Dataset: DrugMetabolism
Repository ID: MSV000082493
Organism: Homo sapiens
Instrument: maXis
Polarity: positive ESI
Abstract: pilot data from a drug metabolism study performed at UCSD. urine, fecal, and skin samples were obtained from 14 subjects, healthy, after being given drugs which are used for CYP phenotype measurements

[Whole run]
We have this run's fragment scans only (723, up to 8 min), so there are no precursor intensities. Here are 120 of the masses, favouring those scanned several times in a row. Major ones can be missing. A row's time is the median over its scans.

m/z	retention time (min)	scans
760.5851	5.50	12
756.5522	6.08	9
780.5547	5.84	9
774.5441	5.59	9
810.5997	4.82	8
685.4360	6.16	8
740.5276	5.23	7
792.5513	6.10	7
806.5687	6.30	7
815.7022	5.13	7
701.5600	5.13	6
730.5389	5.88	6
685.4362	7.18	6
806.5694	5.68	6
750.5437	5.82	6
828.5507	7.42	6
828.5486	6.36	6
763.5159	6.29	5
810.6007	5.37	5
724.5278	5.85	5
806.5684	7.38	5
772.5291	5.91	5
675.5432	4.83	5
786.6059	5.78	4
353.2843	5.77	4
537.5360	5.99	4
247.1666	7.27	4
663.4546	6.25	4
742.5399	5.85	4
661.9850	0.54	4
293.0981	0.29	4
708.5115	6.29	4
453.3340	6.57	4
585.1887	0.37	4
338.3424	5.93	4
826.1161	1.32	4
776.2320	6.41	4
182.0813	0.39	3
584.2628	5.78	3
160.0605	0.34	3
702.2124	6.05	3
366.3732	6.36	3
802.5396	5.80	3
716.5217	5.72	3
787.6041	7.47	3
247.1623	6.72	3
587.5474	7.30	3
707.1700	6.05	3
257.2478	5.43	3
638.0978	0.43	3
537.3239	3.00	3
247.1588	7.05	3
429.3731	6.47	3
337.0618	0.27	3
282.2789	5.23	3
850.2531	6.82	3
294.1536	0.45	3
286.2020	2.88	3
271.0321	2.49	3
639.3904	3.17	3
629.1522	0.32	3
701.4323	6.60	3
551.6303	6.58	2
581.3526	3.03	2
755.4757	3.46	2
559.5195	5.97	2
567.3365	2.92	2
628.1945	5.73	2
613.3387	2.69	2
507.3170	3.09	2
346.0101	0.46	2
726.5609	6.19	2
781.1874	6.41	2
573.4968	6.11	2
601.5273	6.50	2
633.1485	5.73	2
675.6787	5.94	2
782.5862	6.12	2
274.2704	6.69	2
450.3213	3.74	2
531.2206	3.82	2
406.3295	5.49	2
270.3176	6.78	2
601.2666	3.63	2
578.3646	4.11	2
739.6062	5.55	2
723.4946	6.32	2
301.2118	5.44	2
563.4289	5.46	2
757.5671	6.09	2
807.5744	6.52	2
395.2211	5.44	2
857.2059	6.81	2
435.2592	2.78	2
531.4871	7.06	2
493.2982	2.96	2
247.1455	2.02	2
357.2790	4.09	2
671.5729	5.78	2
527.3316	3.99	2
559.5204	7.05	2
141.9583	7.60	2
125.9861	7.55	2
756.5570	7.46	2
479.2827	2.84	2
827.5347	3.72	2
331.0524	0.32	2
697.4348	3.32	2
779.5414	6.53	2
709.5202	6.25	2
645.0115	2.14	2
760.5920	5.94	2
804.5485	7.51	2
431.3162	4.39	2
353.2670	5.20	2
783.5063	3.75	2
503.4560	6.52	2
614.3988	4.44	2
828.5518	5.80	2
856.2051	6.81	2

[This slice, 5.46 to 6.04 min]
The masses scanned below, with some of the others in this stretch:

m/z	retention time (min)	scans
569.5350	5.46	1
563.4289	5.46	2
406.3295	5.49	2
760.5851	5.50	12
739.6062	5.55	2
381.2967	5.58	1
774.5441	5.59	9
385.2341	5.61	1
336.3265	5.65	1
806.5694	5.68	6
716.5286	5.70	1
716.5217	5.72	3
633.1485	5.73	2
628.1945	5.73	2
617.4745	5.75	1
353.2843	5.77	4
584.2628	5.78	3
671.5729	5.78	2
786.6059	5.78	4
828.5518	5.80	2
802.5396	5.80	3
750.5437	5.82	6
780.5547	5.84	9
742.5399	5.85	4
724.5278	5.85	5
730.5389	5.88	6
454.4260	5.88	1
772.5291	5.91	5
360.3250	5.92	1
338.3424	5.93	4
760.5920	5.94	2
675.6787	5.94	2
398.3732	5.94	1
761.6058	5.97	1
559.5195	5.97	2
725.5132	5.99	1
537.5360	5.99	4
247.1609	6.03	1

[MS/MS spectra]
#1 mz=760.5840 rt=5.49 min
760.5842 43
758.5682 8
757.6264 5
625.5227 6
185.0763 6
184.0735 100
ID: Lipid: PC 34:1 (C42H82NO8P, [M+H]+).

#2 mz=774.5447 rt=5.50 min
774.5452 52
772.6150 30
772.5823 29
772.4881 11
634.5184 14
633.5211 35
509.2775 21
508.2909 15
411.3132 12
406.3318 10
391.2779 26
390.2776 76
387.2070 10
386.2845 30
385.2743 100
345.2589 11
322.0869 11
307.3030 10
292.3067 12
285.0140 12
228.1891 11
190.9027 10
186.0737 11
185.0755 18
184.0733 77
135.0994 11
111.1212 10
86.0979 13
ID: Ion formula C45H77NO7P+; adduct and structure open. Class: Glycerophospholipids.
Annotated peaks: 135.0994 C6H15O3+ | 186.0737 C8H12NO4+ | 385.2743 C25H37O3+ | 406.3318 C25H44NO3+ | 633.5211 C43H69O3+ | 774.5452 precursor

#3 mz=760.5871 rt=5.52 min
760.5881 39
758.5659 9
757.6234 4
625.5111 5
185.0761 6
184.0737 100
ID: PC 34:1, C42H82NO8P, [M+H]+; phosphatidylcholine by its class-specific fragments. Sum composition; the individual chains are not resolved.

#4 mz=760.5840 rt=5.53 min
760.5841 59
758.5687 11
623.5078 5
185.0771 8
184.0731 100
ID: Lipid: PC 34:1 (C42H82NO8P, [M+H]+).

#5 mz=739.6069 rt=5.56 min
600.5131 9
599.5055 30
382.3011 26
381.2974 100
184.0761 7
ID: Ion formula C42H84NaO8+; adduct and structure open.

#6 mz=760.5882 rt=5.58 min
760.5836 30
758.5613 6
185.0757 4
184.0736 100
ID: PC 34:1, C42H82NO8P, [M+H]+; phosphatidylcholine by its class-specific fragments. Only the total of carbons and double bonds is known.

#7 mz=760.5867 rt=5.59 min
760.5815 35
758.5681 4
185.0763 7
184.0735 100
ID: Level 3: PC 34:1 | C42H82NO8P | [M+H]+.

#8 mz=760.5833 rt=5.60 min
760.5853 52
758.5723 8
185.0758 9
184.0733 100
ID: Lipid: PC 34:1 (C42H82NO8P, [M+H]+). Sum composition; the individual chains are not resolved.

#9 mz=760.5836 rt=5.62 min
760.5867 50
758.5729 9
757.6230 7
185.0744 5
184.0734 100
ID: PC 34:1, C42H82NO8P, [M+H]+; phosphatidylcholine by its class-specific fragments.

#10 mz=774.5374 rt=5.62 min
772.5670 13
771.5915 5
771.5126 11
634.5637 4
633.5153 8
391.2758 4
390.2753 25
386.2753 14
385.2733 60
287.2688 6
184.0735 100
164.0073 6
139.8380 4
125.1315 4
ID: Ion formula probably C45H77NO7P+. Class: Glycerophospholipids.
Annotated peaks: 125.1315 C9H17+

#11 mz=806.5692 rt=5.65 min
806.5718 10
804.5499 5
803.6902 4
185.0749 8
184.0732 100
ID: Fragments are those of a phosphatidylcholine. Mass fits PC 38:6, C46H80NO8P, as [M+H]+.

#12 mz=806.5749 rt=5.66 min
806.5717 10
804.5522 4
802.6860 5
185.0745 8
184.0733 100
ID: C46H81NO8P+; most likely C46H80NO8P as [M+H]+. No structure assigned. Class: Glycerophospholipids.

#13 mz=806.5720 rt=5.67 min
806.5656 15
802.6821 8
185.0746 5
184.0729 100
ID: Level 3: PC 38:6 | C46H80NO8P | [M+H]+.

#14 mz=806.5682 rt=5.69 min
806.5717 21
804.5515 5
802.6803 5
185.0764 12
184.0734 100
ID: phosphatidylcholine; PC 38:6; C46H80NO8P; [M+H]+.

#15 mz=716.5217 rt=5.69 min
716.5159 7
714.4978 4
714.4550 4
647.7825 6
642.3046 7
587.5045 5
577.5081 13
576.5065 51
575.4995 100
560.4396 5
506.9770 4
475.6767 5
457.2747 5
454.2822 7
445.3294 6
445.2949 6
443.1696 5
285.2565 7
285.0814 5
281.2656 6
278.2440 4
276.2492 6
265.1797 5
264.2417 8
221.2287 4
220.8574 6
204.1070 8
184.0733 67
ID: Ion formula C39H75NO8P+; adduct and structure open.
Annotated peaks: 265.1797 C16H25O3+ | 276.2492 C15H34NO3+ | 278.2440 C18H32NO+ | 285.2565 C21H33+ | 560.4396 C31H63NO5P+ | 575.4995 C37H67O4+ | 576.5065 C33H71NO4P+ | 587.5045 C38H67O4+ | 716.5159 precursor

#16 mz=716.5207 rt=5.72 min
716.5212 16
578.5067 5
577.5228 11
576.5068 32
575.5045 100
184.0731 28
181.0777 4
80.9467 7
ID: Ion formula C39H75NO8P+; adduct and structure open.
Annotated peaks: 575.5045 C37H67O4+ | 716.5212 precursor

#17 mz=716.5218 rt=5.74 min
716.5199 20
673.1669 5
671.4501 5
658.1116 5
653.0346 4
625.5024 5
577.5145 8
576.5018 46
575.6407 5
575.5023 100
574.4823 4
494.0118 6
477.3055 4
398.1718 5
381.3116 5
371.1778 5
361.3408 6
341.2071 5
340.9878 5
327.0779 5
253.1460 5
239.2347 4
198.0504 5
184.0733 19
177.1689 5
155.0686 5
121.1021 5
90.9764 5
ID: Ion formula C39H75NO8P+; adduct and structure open.
Annotated peaks: 121.1021 C9H13+ | 155.0686 C8H11O3+ | 198.0504 C5H13NO5P+ | 239.2347 C16H31O+ | 574.4823 C36H64NO4+ | 575.5023 C37H67O4+ | 577.5145 C37H69O4+ | 716.5199 precursor

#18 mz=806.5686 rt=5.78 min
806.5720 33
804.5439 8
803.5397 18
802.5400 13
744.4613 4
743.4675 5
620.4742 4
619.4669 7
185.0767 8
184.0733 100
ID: C46H81NO8P+; most likely C46H80NO8P as [M+H]+. No structure assigned.
Annotated peaks: 619.4669 C34H68O7P+ | 620.4742 C37H67NO4P+ | 806.5720 precursor

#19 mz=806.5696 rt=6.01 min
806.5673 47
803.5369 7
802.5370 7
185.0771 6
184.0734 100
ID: Fragments are those of a phosphatidylcholine. Mass fits PC 38:6, C46H80NO8P, as [M+H]+.

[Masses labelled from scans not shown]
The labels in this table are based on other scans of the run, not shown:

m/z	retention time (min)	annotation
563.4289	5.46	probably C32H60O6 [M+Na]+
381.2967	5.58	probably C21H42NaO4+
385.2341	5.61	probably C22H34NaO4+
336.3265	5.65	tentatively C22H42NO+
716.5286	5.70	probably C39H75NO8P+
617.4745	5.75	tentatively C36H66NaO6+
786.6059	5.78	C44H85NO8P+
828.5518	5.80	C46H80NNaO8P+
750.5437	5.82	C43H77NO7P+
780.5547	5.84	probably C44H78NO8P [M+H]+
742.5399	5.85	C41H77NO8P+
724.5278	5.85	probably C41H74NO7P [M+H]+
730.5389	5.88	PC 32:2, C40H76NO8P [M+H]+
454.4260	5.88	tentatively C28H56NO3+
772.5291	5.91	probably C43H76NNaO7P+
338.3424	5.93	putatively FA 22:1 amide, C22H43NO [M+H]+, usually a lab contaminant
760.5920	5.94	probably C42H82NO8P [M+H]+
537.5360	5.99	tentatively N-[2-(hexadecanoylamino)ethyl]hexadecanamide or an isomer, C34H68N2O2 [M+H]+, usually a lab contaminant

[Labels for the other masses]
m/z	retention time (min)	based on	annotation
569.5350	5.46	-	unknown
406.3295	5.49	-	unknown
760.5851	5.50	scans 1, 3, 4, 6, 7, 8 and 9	PC 34:1, C42H82NO8P [M+H]+
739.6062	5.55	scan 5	C42H84NaO8+
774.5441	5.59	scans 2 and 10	C45H77NO7P+
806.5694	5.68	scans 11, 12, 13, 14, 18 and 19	PC 38:6, C46H80NO8P [M+H]+
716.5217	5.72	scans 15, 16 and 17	C39H75NO8P+
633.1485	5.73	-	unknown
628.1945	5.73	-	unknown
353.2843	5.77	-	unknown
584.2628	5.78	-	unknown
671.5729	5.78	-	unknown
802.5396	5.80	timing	probably [M+Na]+ of the molecule that gives 780.5547 (C44H78NO8P)
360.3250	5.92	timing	probably [M+Na]+ of the molecule that gives 338.3424 (putatively FA 22:1 amide), usually a lab contaminant
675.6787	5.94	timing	probably [2M+H]+ of the molecule that gives 338.3424 (putatively FA 22:1 amide), usually a lab contaminant
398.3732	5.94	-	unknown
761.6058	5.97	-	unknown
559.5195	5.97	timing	probably [M+Na]+ of the molecule that gives 537.5360 (tentatively N-[2-(hexadecanoylamino)ethyl]hexadecanamide or an isomer), usually a lab contaminant
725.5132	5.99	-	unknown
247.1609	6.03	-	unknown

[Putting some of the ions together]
- At 5.84 min, 2 masses probably come from one molecule, C44H78NO8P: 780.5547 [M+H]+ and 802.5396 [M+Na]+.
- At 5.93 min, 3 masses probably come from one molecule, putatively FA 22:1 amide (C22H43NO), usually a lab contaminant: 338.3424 [M+H]+, 360.3250 [M+Na]+ and 675.6787 [2M+H]+.
- At 5.99 min, 2 masses probably come from one molecule, tentatively N-[2-(hexadecanoylamino)ethyl]hexadecanamide or an isomer (C34H68N2O2), usually a lab contaminant: 537.5360 [M+H]+ and 559.5195 [M+Na]+.